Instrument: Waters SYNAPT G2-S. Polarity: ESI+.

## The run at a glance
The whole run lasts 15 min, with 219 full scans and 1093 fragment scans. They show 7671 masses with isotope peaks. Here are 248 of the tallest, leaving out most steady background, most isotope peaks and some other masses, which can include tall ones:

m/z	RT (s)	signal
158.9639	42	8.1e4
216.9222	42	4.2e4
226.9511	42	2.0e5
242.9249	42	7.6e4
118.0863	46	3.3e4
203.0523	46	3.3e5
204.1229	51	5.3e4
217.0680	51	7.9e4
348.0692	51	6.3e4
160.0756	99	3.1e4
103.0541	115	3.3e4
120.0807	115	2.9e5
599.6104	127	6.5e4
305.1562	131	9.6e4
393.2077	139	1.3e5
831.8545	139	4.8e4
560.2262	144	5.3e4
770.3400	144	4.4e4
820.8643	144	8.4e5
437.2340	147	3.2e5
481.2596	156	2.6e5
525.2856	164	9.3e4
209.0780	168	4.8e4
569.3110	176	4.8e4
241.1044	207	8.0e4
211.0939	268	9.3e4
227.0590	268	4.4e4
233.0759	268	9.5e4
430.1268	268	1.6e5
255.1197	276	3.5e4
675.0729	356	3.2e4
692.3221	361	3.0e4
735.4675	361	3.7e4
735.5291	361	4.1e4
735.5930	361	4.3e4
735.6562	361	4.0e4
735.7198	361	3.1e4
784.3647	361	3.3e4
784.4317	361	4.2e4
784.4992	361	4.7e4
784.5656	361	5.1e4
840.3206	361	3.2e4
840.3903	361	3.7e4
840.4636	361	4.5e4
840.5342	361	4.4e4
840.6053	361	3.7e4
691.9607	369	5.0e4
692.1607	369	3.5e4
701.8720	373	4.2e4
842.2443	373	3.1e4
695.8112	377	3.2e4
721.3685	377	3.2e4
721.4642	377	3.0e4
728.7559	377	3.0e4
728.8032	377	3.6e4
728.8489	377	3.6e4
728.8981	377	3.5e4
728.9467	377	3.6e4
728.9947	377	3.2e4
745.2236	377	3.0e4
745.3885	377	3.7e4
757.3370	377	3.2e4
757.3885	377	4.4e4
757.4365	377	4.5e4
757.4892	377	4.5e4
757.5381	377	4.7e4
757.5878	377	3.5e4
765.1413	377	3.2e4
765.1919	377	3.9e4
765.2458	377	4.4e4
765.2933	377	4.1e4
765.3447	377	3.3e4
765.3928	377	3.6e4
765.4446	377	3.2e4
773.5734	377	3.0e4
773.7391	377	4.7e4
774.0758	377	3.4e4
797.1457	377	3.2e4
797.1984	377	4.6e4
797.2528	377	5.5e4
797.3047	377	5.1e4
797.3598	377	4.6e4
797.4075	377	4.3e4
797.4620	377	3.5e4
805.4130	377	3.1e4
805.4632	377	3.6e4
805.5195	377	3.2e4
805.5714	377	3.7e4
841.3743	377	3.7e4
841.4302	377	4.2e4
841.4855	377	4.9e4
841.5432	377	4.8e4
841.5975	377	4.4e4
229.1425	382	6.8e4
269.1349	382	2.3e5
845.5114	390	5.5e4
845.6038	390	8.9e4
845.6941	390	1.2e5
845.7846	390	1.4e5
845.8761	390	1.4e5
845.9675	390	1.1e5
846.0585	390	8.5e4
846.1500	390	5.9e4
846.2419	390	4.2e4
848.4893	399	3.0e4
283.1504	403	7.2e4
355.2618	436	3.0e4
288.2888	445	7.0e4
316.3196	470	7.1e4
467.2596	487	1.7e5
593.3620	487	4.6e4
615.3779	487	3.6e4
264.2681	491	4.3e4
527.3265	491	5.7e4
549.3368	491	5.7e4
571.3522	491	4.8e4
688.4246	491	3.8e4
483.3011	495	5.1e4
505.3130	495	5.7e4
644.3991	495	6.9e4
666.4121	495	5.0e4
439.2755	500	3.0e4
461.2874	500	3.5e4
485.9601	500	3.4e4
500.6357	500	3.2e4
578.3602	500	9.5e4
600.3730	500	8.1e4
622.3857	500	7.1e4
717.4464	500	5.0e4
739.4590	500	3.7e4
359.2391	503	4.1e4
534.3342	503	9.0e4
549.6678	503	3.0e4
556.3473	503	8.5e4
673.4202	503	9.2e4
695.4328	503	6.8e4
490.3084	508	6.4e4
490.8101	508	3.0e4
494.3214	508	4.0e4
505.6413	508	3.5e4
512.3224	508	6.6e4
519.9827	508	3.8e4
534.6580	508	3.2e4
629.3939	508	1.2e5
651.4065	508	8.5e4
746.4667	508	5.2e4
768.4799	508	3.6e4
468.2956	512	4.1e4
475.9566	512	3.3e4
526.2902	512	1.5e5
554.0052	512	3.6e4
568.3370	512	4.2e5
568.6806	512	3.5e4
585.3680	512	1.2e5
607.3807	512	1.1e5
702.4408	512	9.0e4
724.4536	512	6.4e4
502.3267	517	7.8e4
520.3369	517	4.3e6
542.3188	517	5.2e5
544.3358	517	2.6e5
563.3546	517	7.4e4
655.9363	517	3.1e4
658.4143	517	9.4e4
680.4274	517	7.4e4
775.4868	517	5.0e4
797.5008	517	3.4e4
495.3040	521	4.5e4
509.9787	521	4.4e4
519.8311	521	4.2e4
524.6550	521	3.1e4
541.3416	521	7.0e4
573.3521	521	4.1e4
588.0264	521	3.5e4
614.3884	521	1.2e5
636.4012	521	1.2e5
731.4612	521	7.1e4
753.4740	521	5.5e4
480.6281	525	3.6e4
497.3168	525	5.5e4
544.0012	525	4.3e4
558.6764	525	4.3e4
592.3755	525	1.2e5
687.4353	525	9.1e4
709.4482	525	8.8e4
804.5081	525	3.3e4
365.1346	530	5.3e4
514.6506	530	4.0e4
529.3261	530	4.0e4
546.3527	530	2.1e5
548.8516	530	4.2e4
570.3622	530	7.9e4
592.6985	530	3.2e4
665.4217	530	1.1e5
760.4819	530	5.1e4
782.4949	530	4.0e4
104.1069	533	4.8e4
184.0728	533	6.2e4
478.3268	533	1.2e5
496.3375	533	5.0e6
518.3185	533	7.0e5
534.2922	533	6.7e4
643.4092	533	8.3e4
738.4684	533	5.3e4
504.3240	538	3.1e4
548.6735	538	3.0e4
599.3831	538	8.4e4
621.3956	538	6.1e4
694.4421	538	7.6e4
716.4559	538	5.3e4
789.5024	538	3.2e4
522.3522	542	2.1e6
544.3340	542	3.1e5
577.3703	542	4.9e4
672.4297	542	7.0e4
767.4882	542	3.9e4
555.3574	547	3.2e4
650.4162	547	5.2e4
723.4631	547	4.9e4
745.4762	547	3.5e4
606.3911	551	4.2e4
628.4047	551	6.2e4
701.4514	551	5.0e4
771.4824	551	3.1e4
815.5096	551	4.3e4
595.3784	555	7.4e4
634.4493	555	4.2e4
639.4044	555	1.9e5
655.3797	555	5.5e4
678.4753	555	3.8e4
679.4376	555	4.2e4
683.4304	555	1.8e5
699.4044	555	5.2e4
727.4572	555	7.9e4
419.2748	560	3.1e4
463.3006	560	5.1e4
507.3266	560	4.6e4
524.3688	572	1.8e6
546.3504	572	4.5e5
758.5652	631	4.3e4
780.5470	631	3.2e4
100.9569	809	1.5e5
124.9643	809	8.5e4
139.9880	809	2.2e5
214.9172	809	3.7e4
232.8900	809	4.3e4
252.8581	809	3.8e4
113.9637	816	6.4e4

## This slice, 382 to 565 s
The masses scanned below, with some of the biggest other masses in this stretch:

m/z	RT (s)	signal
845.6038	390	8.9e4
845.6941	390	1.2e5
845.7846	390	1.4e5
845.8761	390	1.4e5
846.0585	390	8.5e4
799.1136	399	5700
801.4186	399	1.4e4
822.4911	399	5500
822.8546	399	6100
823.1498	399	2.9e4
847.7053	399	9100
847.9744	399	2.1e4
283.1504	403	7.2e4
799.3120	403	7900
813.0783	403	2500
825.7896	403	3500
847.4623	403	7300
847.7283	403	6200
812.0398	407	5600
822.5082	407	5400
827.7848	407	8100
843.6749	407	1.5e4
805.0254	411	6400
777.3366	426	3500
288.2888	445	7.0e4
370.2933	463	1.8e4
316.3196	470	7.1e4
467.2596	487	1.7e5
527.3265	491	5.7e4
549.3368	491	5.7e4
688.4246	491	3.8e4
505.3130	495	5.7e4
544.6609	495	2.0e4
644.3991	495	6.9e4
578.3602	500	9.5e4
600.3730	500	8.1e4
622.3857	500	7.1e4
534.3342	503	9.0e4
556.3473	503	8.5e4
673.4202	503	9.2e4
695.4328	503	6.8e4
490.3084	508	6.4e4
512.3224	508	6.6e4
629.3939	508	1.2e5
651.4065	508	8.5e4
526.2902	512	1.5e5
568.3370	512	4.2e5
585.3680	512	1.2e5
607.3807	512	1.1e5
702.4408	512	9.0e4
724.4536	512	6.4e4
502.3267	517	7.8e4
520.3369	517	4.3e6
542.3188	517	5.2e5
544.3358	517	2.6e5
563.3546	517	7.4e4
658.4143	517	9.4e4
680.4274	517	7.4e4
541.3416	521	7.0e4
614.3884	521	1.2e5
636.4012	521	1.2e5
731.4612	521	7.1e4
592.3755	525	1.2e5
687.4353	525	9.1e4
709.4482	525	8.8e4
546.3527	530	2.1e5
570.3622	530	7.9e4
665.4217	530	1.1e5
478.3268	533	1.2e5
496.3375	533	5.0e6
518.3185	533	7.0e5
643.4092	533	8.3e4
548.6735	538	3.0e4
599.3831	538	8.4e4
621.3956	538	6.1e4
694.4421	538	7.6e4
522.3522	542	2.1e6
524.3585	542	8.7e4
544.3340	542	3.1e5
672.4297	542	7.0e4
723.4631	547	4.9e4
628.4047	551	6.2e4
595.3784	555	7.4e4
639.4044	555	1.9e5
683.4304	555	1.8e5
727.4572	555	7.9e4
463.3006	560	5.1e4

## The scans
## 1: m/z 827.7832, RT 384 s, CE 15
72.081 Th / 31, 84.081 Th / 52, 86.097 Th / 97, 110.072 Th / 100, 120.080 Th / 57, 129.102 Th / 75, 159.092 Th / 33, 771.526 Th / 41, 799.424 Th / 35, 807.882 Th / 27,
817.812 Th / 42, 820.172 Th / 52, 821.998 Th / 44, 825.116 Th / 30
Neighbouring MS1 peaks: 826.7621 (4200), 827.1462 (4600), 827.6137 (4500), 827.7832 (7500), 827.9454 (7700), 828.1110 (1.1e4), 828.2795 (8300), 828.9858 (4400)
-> No confident formula. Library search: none. The spectrum may be mixed.

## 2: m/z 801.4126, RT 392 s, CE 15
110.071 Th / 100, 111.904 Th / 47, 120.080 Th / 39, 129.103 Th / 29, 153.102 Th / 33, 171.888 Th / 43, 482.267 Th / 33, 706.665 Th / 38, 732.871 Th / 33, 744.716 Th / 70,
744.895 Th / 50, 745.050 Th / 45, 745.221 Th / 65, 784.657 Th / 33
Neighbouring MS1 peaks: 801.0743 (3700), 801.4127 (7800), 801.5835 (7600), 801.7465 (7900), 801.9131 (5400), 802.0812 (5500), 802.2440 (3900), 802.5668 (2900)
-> No confident formula. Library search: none. The spectrum may be mixed.

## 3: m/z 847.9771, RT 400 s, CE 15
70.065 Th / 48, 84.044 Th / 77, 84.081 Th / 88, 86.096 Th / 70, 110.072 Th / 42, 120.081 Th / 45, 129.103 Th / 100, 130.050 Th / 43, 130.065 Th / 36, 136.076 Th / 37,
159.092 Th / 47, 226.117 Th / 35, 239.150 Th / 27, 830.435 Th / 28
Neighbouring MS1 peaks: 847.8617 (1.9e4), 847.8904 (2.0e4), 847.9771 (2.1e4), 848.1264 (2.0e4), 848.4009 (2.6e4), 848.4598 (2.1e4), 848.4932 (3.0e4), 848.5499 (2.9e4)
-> Reads as multiply charged ion. Another ion of the same compound would help confirm this. The spectrum may be mixed.

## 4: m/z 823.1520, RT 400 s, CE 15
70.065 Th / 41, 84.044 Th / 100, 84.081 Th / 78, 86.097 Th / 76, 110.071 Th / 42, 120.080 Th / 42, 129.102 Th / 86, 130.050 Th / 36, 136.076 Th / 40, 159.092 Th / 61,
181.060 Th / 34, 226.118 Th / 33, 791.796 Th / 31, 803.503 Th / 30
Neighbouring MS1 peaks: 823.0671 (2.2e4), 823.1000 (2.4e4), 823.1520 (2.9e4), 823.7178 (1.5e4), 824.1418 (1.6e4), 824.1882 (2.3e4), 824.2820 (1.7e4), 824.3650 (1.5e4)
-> No confident formula. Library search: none. The spectrum may be mixed.

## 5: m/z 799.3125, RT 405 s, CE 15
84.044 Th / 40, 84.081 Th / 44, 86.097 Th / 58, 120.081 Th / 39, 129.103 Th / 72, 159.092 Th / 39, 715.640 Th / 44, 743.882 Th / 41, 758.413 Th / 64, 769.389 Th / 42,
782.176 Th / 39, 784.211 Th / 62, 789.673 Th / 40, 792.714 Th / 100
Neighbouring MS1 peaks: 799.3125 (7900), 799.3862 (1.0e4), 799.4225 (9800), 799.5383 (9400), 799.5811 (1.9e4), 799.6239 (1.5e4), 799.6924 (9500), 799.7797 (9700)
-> No confident formula. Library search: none. The spectrum may be mixed.

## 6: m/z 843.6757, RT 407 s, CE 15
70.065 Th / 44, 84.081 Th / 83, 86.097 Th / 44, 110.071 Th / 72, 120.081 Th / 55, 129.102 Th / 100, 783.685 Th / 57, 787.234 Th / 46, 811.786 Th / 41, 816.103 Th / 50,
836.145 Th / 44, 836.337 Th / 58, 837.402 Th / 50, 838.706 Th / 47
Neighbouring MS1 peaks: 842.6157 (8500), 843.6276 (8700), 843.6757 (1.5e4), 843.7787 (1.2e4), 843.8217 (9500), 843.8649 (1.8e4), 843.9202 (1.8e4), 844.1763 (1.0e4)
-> No confident formula. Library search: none. The spectrum may be mixed.

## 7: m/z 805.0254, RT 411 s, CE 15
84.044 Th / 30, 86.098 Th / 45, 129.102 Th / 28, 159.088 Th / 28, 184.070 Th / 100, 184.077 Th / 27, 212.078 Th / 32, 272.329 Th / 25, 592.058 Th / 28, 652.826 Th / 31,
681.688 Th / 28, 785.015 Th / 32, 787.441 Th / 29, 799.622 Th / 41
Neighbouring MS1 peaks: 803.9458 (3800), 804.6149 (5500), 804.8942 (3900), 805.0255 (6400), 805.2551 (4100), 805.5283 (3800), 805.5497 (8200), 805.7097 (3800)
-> No confident formula. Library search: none. The spectrum may be mixed.

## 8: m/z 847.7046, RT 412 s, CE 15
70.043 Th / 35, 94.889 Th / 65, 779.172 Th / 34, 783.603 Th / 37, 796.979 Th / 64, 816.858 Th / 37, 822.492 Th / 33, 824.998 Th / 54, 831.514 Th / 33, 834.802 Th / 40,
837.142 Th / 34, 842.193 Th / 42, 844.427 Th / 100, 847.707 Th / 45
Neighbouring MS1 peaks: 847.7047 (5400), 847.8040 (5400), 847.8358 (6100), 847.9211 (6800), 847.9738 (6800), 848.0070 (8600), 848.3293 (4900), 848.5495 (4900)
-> No confident formula. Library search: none. The spectrum may be mixed.

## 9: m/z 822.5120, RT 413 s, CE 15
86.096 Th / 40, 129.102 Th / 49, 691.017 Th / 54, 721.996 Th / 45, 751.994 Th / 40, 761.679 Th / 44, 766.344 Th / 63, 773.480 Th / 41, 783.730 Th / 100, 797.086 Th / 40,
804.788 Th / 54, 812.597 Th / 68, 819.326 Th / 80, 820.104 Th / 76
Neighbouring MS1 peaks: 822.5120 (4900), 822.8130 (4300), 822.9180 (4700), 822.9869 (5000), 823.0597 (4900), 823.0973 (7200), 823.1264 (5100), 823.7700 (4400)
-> No confident formula. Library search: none. The spectrum may be mixed.

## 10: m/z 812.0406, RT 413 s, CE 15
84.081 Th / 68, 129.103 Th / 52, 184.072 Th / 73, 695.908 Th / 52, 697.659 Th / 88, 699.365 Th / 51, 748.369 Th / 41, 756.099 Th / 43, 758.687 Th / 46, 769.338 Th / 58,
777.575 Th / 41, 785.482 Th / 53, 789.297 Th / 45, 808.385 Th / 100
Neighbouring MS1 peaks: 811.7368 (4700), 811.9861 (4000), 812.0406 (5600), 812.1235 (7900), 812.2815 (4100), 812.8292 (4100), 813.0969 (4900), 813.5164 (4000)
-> No confident formula. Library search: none. The spectrum may be mixed.

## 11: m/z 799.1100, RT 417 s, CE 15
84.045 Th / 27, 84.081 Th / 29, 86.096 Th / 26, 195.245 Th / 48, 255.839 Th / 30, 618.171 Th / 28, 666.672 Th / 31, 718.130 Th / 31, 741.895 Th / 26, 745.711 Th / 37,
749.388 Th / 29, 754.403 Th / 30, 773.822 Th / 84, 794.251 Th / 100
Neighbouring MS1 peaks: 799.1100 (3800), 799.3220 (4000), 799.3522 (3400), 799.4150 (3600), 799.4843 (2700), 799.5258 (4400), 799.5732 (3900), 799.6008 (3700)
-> No confident formula. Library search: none. The spectrum may be mixed.

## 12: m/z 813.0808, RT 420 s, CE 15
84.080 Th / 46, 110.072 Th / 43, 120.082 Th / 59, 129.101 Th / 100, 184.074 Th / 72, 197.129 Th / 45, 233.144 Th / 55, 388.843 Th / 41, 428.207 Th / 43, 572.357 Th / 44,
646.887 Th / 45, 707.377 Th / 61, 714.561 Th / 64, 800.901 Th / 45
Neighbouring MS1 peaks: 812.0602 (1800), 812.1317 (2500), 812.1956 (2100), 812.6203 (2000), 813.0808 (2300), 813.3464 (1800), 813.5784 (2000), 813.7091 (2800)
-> No confident formula. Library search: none. The spectrum may be mixed.

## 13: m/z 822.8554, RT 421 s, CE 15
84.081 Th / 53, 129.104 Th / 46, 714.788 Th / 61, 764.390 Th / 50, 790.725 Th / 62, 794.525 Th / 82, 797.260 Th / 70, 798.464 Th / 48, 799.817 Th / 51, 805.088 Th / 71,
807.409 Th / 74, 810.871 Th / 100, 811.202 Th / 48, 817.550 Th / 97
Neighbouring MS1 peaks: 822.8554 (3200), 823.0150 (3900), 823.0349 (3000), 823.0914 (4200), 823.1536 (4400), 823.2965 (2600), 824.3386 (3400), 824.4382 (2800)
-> No confident formula. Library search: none. The spectrum may be mixed.

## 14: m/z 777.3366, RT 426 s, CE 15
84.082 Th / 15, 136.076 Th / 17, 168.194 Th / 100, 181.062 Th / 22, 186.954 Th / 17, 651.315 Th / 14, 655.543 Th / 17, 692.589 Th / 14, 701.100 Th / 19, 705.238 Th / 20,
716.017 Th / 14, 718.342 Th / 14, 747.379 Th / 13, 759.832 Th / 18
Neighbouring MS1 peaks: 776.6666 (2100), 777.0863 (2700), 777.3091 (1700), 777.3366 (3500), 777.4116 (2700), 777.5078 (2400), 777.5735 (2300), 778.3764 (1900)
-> No confident formula. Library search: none. The spectrum may be mixed.

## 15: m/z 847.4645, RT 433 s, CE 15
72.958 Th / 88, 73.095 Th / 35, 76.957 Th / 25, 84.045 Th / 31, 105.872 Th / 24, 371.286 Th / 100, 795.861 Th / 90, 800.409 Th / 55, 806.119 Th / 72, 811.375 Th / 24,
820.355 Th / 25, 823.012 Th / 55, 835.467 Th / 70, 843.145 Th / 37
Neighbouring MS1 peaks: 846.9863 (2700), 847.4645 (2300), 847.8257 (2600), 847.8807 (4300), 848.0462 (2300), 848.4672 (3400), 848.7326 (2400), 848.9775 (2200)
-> No confident formula. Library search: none. The spectrum may be mixed.

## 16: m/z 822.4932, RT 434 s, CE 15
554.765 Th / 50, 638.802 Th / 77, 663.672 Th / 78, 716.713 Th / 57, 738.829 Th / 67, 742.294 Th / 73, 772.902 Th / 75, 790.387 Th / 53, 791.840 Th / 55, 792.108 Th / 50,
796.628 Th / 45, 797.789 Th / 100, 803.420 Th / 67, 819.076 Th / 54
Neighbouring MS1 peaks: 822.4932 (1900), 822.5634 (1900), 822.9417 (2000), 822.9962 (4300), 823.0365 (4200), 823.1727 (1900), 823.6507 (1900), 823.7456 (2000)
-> No confident formula. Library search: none. The spectrum may be mixed.

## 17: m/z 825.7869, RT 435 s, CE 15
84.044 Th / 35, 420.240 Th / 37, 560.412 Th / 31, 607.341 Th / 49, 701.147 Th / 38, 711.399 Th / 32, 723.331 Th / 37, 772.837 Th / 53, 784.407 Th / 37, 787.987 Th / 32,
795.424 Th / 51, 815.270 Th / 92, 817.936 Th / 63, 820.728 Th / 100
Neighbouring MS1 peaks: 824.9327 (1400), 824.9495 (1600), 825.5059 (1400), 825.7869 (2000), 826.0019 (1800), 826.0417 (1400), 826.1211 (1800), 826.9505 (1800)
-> No confident formula. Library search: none. The spectrum may be mixed.

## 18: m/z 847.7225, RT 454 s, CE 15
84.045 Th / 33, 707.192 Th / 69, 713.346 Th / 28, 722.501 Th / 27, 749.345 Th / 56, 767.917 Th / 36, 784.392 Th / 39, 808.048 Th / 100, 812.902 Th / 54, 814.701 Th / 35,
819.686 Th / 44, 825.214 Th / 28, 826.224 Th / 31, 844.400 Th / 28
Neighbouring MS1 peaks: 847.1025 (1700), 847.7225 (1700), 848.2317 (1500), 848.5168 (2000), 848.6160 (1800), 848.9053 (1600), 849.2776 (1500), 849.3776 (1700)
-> No confident formula. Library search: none. The spectrum may be mixed.

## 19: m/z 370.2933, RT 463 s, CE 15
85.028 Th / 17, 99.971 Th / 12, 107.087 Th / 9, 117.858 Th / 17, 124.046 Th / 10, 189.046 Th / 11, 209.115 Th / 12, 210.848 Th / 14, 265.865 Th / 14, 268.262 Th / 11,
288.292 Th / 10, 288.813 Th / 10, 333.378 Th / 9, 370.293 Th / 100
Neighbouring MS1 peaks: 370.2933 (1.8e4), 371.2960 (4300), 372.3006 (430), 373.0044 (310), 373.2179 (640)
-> Lipid: CAR 14:1 (C21H39NO4, [M+H]+).
Annotated peaks:
370.293 = C21H40NO4+ (precursor)
288.292 = C17H38NO2+
107.087 = C8H11+
85.028 = C4H5O2+

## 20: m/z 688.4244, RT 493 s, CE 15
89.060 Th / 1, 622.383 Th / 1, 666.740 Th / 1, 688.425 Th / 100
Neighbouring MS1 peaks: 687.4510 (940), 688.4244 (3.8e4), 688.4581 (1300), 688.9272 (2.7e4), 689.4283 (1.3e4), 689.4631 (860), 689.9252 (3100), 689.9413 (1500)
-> Reads as multiply charged ion. Another ion of the same compound would help confirm this. The spectrum may be mixed.

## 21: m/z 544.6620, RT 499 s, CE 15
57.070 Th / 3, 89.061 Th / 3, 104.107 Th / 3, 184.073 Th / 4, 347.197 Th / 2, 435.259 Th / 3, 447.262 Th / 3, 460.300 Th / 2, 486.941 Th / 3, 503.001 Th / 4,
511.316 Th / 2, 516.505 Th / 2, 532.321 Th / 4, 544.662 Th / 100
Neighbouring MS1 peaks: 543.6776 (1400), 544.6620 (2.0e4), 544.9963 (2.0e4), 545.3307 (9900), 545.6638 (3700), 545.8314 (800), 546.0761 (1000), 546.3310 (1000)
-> Reads as multiply charged ion. Another ion of the same compound would help confirm this. The spectrum may be mixed.

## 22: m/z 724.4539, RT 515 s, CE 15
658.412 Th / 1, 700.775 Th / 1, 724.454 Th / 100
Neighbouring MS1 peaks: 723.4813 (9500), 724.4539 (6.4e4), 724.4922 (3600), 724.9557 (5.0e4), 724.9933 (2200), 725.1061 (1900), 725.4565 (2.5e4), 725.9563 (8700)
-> Reads as multiply charged ion. Another ion of the same compound would help confirm this. The spectrum may be mixed.

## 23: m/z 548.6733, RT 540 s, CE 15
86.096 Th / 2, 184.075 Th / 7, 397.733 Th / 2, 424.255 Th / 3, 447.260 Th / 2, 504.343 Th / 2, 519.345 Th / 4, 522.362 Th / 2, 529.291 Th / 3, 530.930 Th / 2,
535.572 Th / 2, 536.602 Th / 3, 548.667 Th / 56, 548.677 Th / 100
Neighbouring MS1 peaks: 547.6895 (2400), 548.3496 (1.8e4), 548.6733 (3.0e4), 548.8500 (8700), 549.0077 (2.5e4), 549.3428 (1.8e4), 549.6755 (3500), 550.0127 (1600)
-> Reads as multiply charged ion. Another ion of the same compound would help confirm this. The spectrum may be mixed.

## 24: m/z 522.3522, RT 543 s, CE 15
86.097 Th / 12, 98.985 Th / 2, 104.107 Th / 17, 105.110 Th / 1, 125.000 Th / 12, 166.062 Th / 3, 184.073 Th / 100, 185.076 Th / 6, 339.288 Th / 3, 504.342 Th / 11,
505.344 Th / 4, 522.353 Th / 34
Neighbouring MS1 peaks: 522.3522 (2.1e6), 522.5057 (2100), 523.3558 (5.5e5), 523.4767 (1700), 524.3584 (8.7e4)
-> Level 3: LPC 18:1 | C26H52NO7P | [M+H]+.
Annotated peaks:
522.353 = C26H53NO7P+ (precursor)
504.342 = C26H51NO6P+
184.073 = C5H15NO4P+
125.000 = C2H6O4P+
104.107 = C5H14NO+
86.097 = C5H12N+

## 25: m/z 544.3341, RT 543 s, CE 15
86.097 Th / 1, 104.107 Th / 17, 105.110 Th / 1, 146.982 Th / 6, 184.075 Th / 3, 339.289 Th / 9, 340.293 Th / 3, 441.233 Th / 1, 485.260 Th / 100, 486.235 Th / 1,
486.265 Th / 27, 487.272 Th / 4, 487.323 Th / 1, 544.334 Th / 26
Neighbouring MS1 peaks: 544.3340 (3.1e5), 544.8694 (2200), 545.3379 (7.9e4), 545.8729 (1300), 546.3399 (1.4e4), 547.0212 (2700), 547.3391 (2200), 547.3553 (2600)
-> Appears at about the same time as scan 24, and the two masses fit one molecule, C26H52NO7P, as [M+H]+ there and [M+Na]+ here. That would make the ion C26H52NNaO7P+.

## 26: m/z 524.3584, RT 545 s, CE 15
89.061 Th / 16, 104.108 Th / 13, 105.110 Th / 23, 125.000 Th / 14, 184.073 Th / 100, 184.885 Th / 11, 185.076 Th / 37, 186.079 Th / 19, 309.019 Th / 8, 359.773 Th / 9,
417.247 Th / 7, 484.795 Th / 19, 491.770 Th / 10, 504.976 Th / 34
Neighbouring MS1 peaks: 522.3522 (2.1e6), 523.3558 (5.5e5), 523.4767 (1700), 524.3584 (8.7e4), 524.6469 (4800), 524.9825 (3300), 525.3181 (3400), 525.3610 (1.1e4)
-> No confident formula. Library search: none.

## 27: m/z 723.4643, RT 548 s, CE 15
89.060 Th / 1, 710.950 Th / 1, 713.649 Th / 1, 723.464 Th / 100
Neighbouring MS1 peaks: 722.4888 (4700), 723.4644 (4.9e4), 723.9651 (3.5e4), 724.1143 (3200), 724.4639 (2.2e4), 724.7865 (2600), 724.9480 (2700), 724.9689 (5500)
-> Reads as multiply charged ion. Another ion of the same compound would help confirm this. The spectrum may be mixed.

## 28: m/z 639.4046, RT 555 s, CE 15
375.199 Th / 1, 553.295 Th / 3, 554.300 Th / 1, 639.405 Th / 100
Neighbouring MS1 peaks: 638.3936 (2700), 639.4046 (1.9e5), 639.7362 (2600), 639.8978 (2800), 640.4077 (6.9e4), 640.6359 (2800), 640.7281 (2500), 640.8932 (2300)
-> Best ion formula, uncertain: C33H60NaO10+. This scan alone may not settle the call.
Annotated peaks:
639.405 = C33H60NaO10+ (precursor)
553.295 = C27H46NaO10+
375.199 = C16H32NaO8+

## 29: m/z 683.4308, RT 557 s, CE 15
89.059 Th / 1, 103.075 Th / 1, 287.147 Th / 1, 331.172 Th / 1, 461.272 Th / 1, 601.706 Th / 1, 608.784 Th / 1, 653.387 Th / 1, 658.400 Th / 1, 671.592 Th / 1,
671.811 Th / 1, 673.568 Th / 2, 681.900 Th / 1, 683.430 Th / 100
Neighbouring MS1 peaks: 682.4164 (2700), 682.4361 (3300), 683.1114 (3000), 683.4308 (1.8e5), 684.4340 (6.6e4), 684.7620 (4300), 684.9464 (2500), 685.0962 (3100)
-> Ion formula C35H64NaO11+; adduct and structure open. Another ion of the same compound would help confirm this.

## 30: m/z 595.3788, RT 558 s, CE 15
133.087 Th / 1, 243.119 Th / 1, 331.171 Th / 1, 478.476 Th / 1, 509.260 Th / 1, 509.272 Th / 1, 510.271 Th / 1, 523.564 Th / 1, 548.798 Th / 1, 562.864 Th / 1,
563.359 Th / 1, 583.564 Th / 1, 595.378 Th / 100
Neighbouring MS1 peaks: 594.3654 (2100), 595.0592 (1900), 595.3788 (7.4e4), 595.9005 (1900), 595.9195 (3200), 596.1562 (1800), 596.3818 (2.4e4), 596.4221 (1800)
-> Best ion formula, uncertain: C31H56NaO9+. This scan alone may not settle the call.

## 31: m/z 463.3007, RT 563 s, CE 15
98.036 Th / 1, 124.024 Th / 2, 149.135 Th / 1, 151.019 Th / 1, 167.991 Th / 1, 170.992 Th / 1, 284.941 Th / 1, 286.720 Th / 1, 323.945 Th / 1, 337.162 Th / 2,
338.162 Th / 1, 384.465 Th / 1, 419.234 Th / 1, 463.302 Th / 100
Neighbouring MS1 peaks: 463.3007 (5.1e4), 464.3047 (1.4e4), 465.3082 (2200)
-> Ion formula C25H44NaO6+; adduct and structure open. This scan alone may not settle the call.

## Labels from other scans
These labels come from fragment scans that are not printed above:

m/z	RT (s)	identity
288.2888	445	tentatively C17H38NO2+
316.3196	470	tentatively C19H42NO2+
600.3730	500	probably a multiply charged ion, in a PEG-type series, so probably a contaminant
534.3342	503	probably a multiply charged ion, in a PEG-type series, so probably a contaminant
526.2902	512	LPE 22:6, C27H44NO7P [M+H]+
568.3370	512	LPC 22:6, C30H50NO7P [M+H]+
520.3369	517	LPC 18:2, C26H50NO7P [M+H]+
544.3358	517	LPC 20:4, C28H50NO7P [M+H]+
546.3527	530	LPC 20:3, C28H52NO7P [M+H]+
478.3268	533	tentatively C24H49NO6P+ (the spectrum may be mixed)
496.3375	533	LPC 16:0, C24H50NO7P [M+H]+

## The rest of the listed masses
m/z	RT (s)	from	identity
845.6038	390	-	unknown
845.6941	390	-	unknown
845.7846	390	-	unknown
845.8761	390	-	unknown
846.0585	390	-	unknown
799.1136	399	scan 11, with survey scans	probably an isotope peak of 798.6111
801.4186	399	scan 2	unknown
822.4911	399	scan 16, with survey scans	probably an isotope peak of 822.1622
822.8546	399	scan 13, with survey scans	probably an isotope peak of 822.5279
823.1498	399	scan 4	unknown
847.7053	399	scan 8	unknown
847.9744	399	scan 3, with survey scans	probably an isotope peak of 845.9675
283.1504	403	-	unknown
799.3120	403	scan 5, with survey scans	probably an isotope peak of 798.7961
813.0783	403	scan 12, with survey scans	probably an isotope peak of 811.0837
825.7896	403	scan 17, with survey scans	probably an isotope peak of 823.7679
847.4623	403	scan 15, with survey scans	probably an isotope peak of 847.1308
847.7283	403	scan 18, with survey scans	probably an isotope peak of 846.7331
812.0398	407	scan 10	unknown
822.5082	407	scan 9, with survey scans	probably an isotope peak of 821.8420
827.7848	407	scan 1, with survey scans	probably an isotope peak of 827.2927
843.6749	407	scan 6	unknown
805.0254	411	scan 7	unknown
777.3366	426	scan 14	unknown
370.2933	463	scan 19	CAR 14:1, C21H39NO4 [M+H]+
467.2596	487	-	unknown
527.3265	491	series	probably an ethoxylated polymer, in a series with steps of C2H4O
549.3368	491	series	probably an ethoxylated polymer, in a series with steps of C2H4O
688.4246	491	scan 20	probably a multiply charged ion, in a PEG-type series, so probably a contaminant
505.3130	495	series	probably an ethoxylated polymer, in a series with steps of C2H4O
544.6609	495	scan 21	probably a multiply charged ion, in a PEG-type series, so probably a contaminant
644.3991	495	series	probably an ethoxylated polymer, in a series with steps of C2H4O
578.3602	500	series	probably an ethoxylated polymer, in a series with steps of C2H4O
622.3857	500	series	probably an ethoxylated polymer, in a series with steps of C2H4O
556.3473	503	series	probably an ethoxylated polymer, in a series with steps of C2H4O
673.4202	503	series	probably an ethoxylated polymer, in a series with steps of C2H4O
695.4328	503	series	probably an ethoxylated polymer, in a series with steps of C2H4O
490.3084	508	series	probably an ethoxylated polymer, in a series with steps of C2H4O
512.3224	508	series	probably an ethoxylated polymer, in a series with steps of C2H4O
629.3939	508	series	probably an ethoxylated polymer, in a series with steps of C2H4O
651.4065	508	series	probably an ethoxylated polymer, in a series with steps of C2H4O
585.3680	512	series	probably an ethoxylated polymer, in a series with steps of C2H4O
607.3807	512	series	probably an ethoxylated polymer, in a series with steps of C2H4O
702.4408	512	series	probably an ethoxylated polymer, in a series with steps of C2H4O
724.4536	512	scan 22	probably a multiply charged ion, in a PEG-type series, so probably a contaminant
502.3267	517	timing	probably [M+H-H2O]+ of the molecule that gives 520.3369 (LPC 18:2)
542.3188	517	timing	probably [M+Na]+ of the molecule that gives 520.3369 (LPC 18:2)
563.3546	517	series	probably an ethoxylated polymer, in a series with steps of C2H4O
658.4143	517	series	probably an ethoxylated polymer, in a series with steps of C2H4O
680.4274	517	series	probably an ethoxylated polymer, in a series with steps of C2H4O
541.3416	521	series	probably an ethoxylated polymer, in a series with steps of C2H4O
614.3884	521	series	probably an ethoxylated polymer, in a series with steps of C2H4O
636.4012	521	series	probably an ethoxylated polymer, in a series with steps of C2H4O
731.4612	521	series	probably an ethoxylated polymer, in a series with steps of C2H4O
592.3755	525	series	probably an ethoxylated polymer, in a series with steps of C2H4O
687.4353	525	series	probably an ethoxylated polymer, in a series with steps of C2H4O
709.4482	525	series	probably an ethoxylated polymer, in a series with steps of C2H4O
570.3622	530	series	probably an ethoxylated polymer, in a series with steps of C2H4O
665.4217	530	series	probably an ethoxylated polymer, in a series with steps of C2H4O
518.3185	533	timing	probably [M+Na]+ of the molecule that gives 496.3375 (LPC 16:0)
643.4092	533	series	probably an ethoxylated polymer, in a series with steps of C2H4O
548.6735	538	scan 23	probably a multiply charged ion
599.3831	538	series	probably an ethoxylated polymer, in a series with steps of C2H4O
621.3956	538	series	probably an ethoxylated polymer, in a series with steps of C2H4O
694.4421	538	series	probably an ethoxylated polymer, in a series with steps of C2H4O
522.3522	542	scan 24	LPC 18:1, C26H52NO7P [M+H]+
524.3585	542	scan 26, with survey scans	probably an isotope peak of 522.3522
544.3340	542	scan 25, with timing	probably [M+Na]+ of the molecule that gives 522.3522 (LPC 18:1)
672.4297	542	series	probably an ethoxylated polymer, in a series with steps of C2H4O
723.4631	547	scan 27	probably a multiply charged ion, in a PEG-type series, so probably a contaminant
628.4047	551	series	probably an ethoxylated polymer, in a series with steps of C2H4O
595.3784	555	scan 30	tentatively C31H56NaO9+, in a PEG-type series, so probably a contaminant
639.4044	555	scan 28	tentatively C33H60NaO10+, in a PEG-type series, so probably a contaminant
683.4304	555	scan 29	probably C35H64NaO11+, in a PEG-type series, so probably a contaminant
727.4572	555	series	probably an ethoxylated polymer, in a series with steps of C2H4O
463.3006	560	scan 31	probably C25H44NaO6+, in a PEG-type series, so probably a contaminant

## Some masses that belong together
- At 517 s, 3 masses probably come from one molecule, LPC 18:2 (C26H50NO7P): 520.3369 [M+H]+, 542.3188 [M+Na]+ and 502.3267 [M+H-H2O]+.
- At 533 s, 2 masses probably come from one molecule, LPC 16:0 (C24H50NO7P): 496.3375 [M+H]+ and 518.3185 [M+Na]+.
- At 542 s, 2 masses probably come from one molecule, LPC 18:1 (C26H52NO7P): 522.3522 [M+H]+ and 544.3340 [M+Na]+.